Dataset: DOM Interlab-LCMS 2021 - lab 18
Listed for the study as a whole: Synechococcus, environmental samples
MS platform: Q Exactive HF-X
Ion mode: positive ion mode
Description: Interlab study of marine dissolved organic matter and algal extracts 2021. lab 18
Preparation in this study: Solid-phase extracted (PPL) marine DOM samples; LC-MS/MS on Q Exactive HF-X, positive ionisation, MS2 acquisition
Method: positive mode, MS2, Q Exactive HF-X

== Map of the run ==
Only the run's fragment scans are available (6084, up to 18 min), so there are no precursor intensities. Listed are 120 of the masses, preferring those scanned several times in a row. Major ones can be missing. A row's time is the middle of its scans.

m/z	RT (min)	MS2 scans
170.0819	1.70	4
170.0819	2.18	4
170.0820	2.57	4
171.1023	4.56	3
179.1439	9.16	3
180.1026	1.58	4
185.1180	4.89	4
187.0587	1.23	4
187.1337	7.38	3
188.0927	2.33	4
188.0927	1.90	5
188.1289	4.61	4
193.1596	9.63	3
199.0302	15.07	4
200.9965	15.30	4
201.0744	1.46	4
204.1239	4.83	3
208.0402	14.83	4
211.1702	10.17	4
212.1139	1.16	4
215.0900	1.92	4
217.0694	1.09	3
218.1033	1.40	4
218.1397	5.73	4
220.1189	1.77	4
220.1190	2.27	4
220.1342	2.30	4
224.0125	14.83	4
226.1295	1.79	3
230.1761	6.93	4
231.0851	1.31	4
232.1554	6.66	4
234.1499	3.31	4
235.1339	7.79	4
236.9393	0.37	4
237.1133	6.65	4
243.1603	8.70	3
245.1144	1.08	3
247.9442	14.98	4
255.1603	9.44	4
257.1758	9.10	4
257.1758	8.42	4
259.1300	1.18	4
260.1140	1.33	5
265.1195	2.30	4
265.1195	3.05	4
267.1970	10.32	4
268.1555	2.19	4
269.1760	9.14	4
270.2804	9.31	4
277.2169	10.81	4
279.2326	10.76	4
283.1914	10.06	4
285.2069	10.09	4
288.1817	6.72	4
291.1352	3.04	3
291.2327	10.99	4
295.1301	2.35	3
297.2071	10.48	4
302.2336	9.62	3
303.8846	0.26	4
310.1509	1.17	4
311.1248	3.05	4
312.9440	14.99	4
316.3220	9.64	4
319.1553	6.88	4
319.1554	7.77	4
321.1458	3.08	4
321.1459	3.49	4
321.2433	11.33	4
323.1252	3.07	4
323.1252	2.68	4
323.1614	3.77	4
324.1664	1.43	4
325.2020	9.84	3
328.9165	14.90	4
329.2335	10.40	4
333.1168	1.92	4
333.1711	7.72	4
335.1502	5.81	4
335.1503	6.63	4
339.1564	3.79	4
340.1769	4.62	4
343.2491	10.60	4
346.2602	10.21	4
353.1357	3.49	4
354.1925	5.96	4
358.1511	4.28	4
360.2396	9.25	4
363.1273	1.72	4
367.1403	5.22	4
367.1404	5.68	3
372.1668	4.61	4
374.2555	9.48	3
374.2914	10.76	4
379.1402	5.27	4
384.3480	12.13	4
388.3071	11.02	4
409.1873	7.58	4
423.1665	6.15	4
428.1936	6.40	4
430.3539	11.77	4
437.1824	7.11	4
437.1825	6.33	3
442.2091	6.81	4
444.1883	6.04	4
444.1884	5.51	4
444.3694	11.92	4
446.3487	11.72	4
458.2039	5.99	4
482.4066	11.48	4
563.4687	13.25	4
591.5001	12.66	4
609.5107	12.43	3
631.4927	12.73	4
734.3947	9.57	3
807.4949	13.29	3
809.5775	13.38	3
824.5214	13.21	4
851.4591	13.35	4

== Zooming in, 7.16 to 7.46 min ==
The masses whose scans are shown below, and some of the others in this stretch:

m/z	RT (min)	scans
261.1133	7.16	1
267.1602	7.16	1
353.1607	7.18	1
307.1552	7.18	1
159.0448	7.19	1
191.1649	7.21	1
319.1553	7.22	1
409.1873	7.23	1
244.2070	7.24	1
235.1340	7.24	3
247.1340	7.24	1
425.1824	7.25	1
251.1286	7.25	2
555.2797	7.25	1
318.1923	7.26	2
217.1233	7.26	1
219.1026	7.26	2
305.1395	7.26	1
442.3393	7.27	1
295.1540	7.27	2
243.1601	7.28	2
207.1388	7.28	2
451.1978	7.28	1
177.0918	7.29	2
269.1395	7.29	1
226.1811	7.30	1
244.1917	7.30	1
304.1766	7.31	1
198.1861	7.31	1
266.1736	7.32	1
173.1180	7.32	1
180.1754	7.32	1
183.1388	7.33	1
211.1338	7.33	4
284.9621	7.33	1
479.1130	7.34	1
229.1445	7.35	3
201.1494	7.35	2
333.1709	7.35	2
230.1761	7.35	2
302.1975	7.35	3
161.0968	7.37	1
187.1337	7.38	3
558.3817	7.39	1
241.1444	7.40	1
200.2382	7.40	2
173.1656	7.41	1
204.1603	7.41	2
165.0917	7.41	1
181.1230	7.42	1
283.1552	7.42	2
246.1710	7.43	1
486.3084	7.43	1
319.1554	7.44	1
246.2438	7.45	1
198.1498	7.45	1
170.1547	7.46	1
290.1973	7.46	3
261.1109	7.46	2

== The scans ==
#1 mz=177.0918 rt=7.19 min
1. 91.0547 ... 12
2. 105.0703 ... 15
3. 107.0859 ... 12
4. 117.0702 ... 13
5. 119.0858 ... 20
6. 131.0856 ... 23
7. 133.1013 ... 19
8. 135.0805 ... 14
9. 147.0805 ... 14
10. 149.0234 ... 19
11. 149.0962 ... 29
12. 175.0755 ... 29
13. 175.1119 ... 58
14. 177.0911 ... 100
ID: The ion is C11H13O2+. (p = 0.99).
Peak formulas, by exact mass: 177.0911 = precursor | 149.0962 = C10H13O+ | 147.0805 = C10H11O+ | 135.0805 = C9H11O+ | 133.1013 = C10H13+ | 131.0856 = C10H11+ | 119.0858 = C9H11+ | 117.0702 = C9H9+ | 107.0859 = C8H11+ | 105.0703 = C8H9+ | 91.0547 = C7H7+

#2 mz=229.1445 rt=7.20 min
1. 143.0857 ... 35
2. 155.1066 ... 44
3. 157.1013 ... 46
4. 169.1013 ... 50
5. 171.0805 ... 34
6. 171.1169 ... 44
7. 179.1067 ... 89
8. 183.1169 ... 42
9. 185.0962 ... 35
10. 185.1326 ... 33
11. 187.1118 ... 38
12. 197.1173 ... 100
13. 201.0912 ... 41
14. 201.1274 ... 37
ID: Ion formula probably C12H21O4+.

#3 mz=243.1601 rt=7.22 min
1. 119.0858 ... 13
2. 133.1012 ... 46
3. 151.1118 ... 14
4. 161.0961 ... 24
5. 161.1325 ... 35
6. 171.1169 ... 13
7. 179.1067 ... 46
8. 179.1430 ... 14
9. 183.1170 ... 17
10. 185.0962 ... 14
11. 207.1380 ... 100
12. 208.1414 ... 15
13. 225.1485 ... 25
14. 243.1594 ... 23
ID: Likely formula C13H22O4 ([M+H]+, ion C13H23O4+). (p = 0.85).
Peak formulas, by exact mass: 243.1594 = precursor | 225.1485 = C13H21O3+ | 207.1380 = C13H19O2+ | 179.1430 = C12H19O+ | 179.1067 = C11H15O2+ | 171.1169 = C13H15+ | 161.1325 = C12H17+ | 161.0961 = C11H13O+ | 151.1118 = C10H15O+ | 133.1012 = C10H13+ | 119.0858 = C9H11+

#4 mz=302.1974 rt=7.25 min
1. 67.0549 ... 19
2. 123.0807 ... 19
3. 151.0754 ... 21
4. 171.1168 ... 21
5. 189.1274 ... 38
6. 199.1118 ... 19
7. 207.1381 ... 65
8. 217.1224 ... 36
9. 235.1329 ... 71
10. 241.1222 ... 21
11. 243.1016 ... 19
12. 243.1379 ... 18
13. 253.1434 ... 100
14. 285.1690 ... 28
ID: Likely formula C15H24O5 ([M+NH4]+, ion C15H28NO5+). (p = 0.98).
Peak formulas, by exact mass: 253.1434 = C14H21O4+ | 235.1329 = C14H19O3+ | 217.1224 = C14H17O2+ | 207.1381 = C13H19O2+ | 199.1118 = C14H15O+ | 189.1274 = C13H17O+ | 171.1168 = C13H15+ | 151.0754 = C9H11O2+ | 123.0807 = C8H11O+ | 67.0549 = C5H7+

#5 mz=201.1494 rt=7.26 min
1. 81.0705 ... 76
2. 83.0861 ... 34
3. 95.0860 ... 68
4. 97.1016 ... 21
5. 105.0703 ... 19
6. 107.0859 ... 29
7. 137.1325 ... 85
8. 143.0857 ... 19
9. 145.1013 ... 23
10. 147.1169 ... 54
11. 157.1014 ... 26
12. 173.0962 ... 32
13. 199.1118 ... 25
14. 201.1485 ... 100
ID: Likely formula C11H20O3 ([M+H]+, ion C11H21O3+). (p = 0.89).
Peak formulas, by exact mass: 201.1485 = precursor | 147.1169 = C11H15+ | 137.1325 = C10H17+ | 107.0859 = C8H11+ | 105.0703 = C8H9+ | 97.1016 = C7H13+ | 95.0860 = C7H11+ | 83.0861 = C6H11+ | 81.0705 = C6H9+

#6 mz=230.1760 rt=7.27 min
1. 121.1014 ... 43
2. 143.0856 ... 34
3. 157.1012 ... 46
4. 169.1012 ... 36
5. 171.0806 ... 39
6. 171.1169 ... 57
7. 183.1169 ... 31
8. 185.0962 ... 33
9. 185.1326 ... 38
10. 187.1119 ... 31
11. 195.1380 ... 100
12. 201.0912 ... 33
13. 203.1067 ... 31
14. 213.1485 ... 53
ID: Likely formula C12H20O3 ([M+NH4]+, ion C12H24NO3+).

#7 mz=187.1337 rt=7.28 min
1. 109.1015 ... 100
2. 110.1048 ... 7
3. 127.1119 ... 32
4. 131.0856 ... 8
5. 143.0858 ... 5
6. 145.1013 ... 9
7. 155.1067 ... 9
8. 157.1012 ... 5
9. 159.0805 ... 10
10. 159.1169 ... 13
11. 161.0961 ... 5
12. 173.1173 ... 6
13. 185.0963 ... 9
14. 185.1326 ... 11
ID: Likely formula C10H18O3 ([M+H]+, ion C10H19O3+). (p = 0.86).
Peak formulas, by exact mass: 173.1173 = C9H17O3+ | 155.1067 = C9H15O2+ | 127.1119 = C8H15O+ | 109.1015 = C8H13+

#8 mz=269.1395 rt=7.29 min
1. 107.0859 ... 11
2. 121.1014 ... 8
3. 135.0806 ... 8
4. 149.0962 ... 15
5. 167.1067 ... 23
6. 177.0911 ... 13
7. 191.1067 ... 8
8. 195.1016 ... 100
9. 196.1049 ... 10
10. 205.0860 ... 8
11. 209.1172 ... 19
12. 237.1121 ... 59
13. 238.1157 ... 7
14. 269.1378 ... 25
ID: Likely formula C14H20O5 ([M+H]+, ion C14H21O5+). (p = 0.94).
Peak formulas, by exact mass: 269.1378 = precursor | 237.1121 = C13H17O4+ | 209.1172 = C12H17O3+ | 205.0860 = C12H13O3+ | 195.1016 = C11H15O3+ | 191.1067 = C12H15O2+ | 177.0911 = C11H13O2+ | 167.1067 = C10H15O2+ | 149.0962 = C10H13O+ | 135.0806 = C9H11O+ | 121.1014 = C9H13+ | 107.0859 = C8H11+

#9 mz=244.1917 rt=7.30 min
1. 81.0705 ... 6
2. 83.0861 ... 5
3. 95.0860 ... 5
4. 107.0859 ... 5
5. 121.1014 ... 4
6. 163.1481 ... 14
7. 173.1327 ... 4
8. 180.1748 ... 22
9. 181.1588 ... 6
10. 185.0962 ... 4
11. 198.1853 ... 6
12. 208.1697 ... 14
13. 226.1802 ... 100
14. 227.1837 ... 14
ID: Likely formula C13H25NO3 ([M+H]+, ion C13H26NO3+). (p = 0.96).
Structure candidates for C13H25NO3 [M+H]+, most likely first: 13-amino-13-oxotridecanoic acid, NC(=O)CCCCCCCCCCCC(=O)O (in silico) 0.21 | not listed 0.79
Peak formulas, by exact mass: 226.1802 = C13H24NO2+ | 208.1697 = C13H22NO+ | 198.1853 = C12H24NO+ | 181.1588 = C12H21O+ | 180.1748 = C12H22N+ | 173.1327 = C13H17+ | 163.1481 = C12H19+ | 121.1014 = C9H13+ | 107.0859 = C8H11+ | 95.0860 = C7H11+ | 83.0861 = C6H11+ | 81.0705 = C6H9+

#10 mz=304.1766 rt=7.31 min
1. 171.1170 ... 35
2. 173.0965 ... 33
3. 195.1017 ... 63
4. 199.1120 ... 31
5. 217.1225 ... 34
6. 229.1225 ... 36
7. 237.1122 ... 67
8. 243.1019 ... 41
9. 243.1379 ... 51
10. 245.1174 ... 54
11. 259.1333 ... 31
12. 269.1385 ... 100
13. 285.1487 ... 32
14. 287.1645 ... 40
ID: Ion formula probably C14H26NO6+. (p = 0.71).
Peak formulas, by exact mass: 269.1385 = C14H21O5+ | 237.1122 = C13H17O4+ | 195.1017 = C11H15O3+ | 173.0965 = C12H13O+ | 171.1170 = C13H15+

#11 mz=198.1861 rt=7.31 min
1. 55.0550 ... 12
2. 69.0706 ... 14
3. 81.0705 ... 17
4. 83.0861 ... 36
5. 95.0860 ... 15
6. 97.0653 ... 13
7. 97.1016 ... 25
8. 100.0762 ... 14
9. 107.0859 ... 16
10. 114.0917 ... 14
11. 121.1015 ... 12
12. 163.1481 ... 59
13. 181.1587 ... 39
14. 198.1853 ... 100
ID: The ion is C12H24NO+. (p = 1.00).
Peak formulas, by exact mass: 198.1853 = precursor | 181.1587 = C12H21O+ | 163.1481 = C12H19+ | 121.1015 = C9H13+ | 114.0917 = C6H12NO+ | 107.0859 = C8H11+ | 100.0762 = C5H10NO+ | 97.1016 = C7H13+ | 97.0653 = C6H9O+ | 95.0860 = C7H11+ | 83.0861 = C6H11+ | 81.0705 = C6H9+ | 69.0706 = C5H9+ | 55.0550 = C4H7+

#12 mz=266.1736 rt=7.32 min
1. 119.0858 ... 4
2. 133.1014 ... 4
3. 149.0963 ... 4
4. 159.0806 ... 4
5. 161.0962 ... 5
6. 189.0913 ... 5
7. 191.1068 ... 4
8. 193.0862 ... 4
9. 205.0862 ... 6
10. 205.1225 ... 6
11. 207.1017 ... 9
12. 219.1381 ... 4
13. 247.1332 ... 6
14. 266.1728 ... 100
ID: Comes out with scan 9, and together they fit one molecule, C13H25NO3, as [M+H]+ there and [M+Na]+ here. So this ion is probably C13H25NNaO3+.

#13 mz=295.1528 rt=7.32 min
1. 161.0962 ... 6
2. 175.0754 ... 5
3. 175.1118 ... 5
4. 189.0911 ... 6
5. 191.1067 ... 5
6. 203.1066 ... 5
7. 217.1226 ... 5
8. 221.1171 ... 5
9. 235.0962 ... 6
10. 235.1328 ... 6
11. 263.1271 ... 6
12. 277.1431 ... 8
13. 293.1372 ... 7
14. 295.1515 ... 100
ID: Likely formula C14H24O5 ([M+Na]+, ion C14H24NaO5+). This ion alone may not settle the call. (p = 0.93).
Peak formulas, by exact mass: 295.1515 = precursor | 277.1431 = C14H22NaO4+ | 263.1271 = C13H20NaO4+ | 235.1328 = C14H19O3+ | 221.1171 = C13H17O3+ | 217.1226 = C14H17O2+ | 203.1066 = C13H15O2+ | 191.1067 = C12H15O2+ | 189.0911 = C12H13O2+ | 175.1118 = C12H15O+ | 175.0754 = C11H11O2+ | 161.0962 = C11H13O+

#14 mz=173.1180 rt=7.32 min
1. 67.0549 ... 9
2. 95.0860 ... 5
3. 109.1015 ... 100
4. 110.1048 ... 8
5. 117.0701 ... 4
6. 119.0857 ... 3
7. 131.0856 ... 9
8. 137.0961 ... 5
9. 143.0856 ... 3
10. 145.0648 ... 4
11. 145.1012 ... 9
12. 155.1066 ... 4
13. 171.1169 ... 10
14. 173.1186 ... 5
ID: Likely formula C9H16O3 ([M+H]+, ion C9H17O3+). (p = 0.95).
Peak formulas, by exact mass: 173.1186 = precursor | 137.0961 = C9H13O+ | 109.1015 = C8H13+ | 95.0860 = C7H11+ | 67.0549 = C5H7+

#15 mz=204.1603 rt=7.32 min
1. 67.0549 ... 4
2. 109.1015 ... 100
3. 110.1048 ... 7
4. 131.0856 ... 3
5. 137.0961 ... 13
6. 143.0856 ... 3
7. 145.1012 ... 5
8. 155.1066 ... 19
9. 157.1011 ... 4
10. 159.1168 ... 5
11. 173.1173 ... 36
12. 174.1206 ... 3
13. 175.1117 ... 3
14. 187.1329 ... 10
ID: Comes out with scan 7, and together they fit one molecule, C10H18O3, as [M+H]+ there and [M+NH4]+ here. That would make the ion C10H22NO3+.
Peak formulas, by exact mass: 187.1329 = C10H19O3+ | 173.1173 = C9H17O3+ | 155.1066 = C9H15O2+ | 137.0961 = C9H13O+ | 109.1015 = C8H13+ | 67.0549 = C5H7+

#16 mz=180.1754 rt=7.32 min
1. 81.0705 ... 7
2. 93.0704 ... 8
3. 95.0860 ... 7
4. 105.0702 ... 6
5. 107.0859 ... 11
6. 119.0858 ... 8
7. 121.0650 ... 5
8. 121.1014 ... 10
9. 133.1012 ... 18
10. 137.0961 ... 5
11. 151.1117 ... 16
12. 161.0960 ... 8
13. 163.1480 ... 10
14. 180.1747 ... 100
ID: The ion is C12H22N+.

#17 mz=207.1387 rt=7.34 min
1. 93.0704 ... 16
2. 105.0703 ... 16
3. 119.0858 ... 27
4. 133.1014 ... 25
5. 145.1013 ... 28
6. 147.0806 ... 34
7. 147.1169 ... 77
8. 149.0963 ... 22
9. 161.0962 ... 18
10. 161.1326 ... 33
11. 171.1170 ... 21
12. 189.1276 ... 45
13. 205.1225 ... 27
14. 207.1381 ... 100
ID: The ion is C13H19O2+. (p = 1.00).
Peak formulas, by exact mass: 207.1381 = precursor | 189.1276 = C13H17O+ | 171.1170 = C13H15+ | 161.1326 = C12H17+ | 161.0962 = C11H13O+ | 149.0963 = C10H13O+ | 147.1169 = C11H15+ | 147.0806 = C10H11O+ | 145.1013 = C11H13+ | 133.1014 = C10H13+ | 119.0858 = C9H11+ | 105.0703 = C8H9+ | 93.0704 = C7H9+

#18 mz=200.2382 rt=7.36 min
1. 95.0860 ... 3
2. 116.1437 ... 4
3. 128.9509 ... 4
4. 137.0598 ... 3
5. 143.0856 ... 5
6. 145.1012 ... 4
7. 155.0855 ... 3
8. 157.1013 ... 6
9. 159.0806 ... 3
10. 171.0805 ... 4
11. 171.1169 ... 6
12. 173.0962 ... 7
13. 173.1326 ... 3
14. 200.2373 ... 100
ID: Ion formula probably C13H30N+.

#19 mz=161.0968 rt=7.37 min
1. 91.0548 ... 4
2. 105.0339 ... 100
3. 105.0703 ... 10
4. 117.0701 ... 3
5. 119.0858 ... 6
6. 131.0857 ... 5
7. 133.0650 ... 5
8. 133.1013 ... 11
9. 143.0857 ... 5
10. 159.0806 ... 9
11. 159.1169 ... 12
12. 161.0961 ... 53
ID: The ion is C11H13O+. (p = 1.00).
Peak formulas, by exact mass: 161.0961 = precursor | 143.0857 = C11H11+ | 133.1013 = C10H13+ | 133.0650 = C9H9O+ | 131.0857 = C10H11+ | 119.0858 = C9H11+ | 105.0703 = C8H9+ | 105.0339 = C7H5O+ | 91.0548 = C7H7+

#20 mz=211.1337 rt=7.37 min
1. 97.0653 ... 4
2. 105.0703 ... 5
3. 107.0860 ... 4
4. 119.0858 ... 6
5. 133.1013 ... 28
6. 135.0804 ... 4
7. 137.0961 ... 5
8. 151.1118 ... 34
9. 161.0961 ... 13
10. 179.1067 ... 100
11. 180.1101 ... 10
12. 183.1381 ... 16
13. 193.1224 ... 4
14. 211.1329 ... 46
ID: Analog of Methyl jasmonate (CCC=CCC1C(=O)CCC1CC(=O)OC); mass difference -14.0157, -CH2. (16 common, 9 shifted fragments) That gives C12H18O3 ([M+H]+). The formula is firmer than the structure.
Peak formulas, by exact mass: 211.1329 = precursor | 193.1224 = C12H17O2+ | 179.1067 = C11H15O2+ | 161.0961 = C11H13O+ | 151.1118 = C10H15O+ | 137.0961 = C9H13O+ | 135.0804 = C9H11O+ | 133.1013 = C10H13+ | 119.0858 = C9H11+ | 107.0860 = C8H11+ | 105.0703 = C8H9+ | 97.0653 = C6H9O+

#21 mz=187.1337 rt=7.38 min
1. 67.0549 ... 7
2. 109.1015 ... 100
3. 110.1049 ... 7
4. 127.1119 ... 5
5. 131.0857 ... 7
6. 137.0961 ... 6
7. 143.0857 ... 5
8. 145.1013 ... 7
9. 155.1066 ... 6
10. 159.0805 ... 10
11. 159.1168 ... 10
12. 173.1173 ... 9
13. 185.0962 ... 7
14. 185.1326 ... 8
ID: Likely formula C10H18O3 ([M+H]+, ion C10H19O3+). (p = 0.87).
Peak formulas, by exact mass: 173.1173 = C9H17O3+ | 155.1066 = C9H15O2+ | 137.0961 = C9H13O+ | 127.1119 = C8H15O+ | 109.1015 = C8H13+ | 67.0549 = C5H7+

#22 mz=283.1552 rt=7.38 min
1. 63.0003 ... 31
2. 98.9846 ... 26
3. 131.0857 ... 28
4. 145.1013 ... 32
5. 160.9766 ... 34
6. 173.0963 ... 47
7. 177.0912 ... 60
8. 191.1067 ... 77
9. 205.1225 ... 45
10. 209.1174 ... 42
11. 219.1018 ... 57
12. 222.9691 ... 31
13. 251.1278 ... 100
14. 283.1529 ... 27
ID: Likely formula C15H22O5 ([M+H]+, ion C15H23O5+). (p = 0.95).
Peak formulas, by exact mass: 283.1529 = precursor | 251.1278 = C14H19O4+ | 219.1018 = C13H15O3+ | 209.1174 = C12H17O3+ | 205.1225 = C13H17O2+ | 191.1067 = C12H15O2+ | 177.0912 = C11H13O2+ | 173.0963 = C12H13O+ | 145.1013 = C11H13+ | 131.0857 = C10H11+

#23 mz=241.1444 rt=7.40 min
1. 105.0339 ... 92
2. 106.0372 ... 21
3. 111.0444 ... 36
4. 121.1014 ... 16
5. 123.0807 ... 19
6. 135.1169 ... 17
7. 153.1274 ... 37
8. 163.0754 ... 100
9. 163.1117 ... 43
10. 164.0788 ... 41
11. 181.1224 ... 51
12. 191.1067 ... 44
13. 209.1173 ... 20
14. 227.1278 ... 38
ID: Likely formula C13H20O4 ([M+H]+, ion C13H21O4+). (p = 0.95).
Peak formulas, by exact mass: 227.1278 = C12H19O4+ | 209.1173 = C12H17O3+ | 191.1067 = C12H15O2+ | 181.1224 = C11H17O2+ | 163.1117 = C11H15O+ | 163.0754 = C10H11O2+ | 153.1274 = C10H17O+ | 135.1169 = C10H15+ | 123.0807 = C8H11O+ | 121.1014 = C9H13+ | 111.0444 = C6H7O2+ | 105.0339 = C7H5O+

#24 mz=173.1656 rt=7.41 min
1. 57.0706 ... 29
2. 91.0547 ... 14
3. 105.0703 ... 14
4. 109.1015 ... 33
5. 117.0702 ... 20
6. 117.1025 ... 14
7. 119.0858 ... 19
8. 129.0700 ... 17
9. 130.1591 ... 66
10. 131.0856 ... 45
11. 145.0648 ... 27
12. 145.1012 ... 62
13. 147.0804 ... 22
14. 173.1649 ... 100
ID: Likely formula C9H20N2O ([M+H]+, ion C9H21N2O+).

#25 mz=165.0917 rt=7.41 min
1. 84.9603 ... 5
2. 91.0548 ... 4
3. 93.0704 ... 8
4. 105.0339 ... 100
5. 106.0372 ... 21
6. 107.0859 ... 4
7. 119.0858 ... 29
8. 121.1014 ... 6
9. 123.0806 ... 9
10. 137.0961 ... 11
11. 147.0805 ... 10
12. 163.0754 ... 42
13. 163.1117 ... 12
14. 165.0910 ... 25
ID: Likely formula C10H12O2 ([M+H]+, ion C10H13O2+). (p = 0.78).
Peak formulas, by exact mass: 165.0910 = precursor | 147.0805 = C10H11O+ | 137.0961 = C9H13O+ | 123.0806 = C8H11O+ | 121.1014 = C9H13+ | 119.0858 = C9H11+ | 105.0339 = C7H5O+ | 93.0704 = C7H9+

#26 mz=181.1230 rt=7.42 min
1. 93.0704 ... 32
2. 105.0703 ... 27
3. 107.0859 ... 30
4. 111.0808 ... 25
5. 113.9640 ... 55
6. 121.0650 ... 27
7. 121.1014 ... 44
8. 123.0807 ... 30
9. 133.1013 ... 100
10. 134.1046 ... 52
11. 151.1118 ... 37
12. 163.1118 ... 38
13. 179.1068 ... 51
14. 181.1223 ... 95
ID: The ion is C11H17O2+. (p = 1.00).
Peak formulas, by exact mass: 181.1223 = precursor | 163.1118 = C11H15O+ | 151.1118 = C10H15O+ | 133.1013 = C10H13+ | 123.0807 = C8H11O+ | 121.1014 = C9H13+ | 121.0650 = C8H9O+ | 111.0808 = C7H11O+ | 107.0859 = C8H11+ | 105.0703 = C8H9+ | 93.0704 = C7H9+

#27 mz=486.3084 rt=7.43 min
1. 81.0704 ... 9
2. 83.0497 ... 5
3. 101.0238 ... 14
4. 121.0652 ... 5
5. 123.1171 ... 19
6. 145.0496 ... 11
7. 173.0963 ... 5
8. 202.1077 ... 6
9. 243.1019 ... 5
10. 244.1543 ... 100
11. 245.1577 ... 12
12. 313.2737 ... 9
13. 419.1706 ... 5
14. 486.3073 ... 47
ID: Ion formula probably C25H44NO8+. (p = 0.73).
Structure candidates for C25H43NO8 [M+H]+, most likely first: CC(C)OC(=O)CCC(=O)OCCN1C(C)(C)CC(OC(=O)CCC(=O)OC(C)C)CC1(C)C (in silico) 0.11 | not listed 0.89
Peak formulas, by exact mass: 486.3073 = precursor | 313.2737 = C19H37O3+ | 244.1543 = C12H22NO4+ | 243.1019 = C15H15O3+ | 202.1077 = C9H16NO4+ | 173.0963 = C12H13O+ | 145.0496 = C6H9O4+ | 123.1171 = C9H15+ | 121.0652 = C8H9O+ | 101.0238 = C4H5O3+ | 83.0497 = C5H7O+ | 81.0704 = C6H9+

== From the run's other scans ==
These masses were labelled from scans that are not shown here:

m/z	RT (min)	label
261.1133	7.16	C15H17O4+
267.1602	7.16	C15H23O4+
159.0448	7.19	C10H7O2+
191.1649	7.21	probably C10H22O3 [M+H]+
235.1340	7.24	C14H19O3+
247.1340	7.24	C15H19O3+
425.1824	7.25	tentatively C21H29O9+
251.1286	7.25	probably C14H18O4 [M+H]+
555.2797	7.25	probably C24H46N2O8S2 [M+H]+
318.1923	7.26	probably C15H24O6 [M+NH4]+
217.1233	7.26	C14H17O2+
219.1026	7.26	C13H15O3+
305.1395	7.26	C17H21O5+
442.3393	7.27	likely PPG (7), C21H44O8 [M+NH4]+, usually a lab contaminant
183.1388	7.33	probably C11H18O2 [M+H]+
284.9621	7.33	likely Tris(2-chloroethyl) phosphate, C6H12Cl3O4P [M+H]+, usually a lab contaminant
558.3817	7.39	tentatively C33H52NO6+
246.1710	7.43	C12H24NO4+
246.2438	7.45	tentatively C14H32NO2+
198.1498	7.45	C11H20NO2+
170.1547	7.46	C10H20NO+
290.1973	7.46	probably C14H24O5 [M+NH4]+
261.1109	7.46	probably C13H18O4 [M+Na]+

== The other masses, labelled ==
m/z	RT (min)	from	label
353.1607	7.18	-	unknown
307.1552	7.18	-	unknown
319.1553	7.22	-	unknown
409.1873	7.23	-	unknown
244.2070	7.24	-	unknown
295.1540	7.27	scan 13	probably C14H24O5 [M+Na]+
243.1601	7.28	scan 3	probably C13H22O4 [M+H]+
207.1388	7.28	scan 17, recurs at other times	C13H19O2+ (perhaps background, or a peak's tail)
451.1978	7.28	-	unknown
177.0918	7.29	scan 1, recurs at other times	C11H13O2+ (perhaps background, or a peak's tail)
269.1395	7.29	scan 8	probably C14H20O5 [M+H]+
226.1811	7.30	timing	probably [M+H-H2O]+ of the molecule that gives 244.1917 (C13H25NO3)
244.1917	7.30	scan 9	probably C13H25NO3 [M+H]+
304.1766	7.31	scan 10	tentatively C14H26NO6+
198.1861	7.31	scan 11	C12H24NO+
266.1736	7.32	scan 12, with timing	probably [M+Na]+ of the molecule that gives 244.1917 (C13H25NO3)
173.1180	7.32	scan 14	probably C9H16O3 [M+H]+
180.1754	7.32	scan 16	probably C12H22N+
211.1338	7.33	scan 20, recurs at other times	probably C12H18O3 [M+H]+ (perhaps background, or a peak's tail)
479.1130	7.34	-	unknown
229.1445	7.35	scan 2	tentatively C12H21O4+
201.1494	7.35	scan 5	probably C11H20O3 [M+H]+
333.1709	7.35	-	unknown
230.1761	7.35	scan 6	probably C12H20O3 [M+NH4]+
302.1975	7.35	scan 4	probably C15H24O5 [M+NH4]+
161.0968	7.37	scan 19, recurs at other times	C11H13O+ (perhaps background, or a peak's tail)
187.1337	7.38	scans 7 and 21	probably C10H18O3 [M+H]+
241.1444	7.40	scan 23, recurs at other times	probably C13H20O4 [M+H]+ (perhaps background, or a peak's tail)
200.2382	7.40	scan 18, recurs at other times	tentatively C13H30N+ (perhaps background, or a peak's tail)
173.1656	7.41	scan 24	probably C9H20N2O [M+H]+
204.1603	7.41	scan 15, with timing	probably [M+NH4]+ of the molecule that gives 187.1337 (C10H18O3)
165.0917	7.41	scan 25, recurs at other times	probably C10H12O2 [M+H]+ (perhaps background, or a peak's tail)
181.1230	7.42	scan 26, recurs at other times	C11H17O2+ (perhaps background, or a peak's tail)
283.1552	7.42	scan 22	probably C15H22O5 [M+H]+
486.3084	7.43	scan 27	tentatively C25H44NO8+
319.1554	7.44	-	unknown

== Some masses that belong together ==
- At 7.30 min, 3 masses probably come from one molecule, C13H25NO3: 244.1917 [M+H]+, 266.1736 [M+Na]+ and 226.1811 [M+H-H2O]+.
- At 7.38 min, 2 masses probably come from one molecule, C10H18O3: 187.1337 [M+H]+ and 204.1603 [M+NH4]+.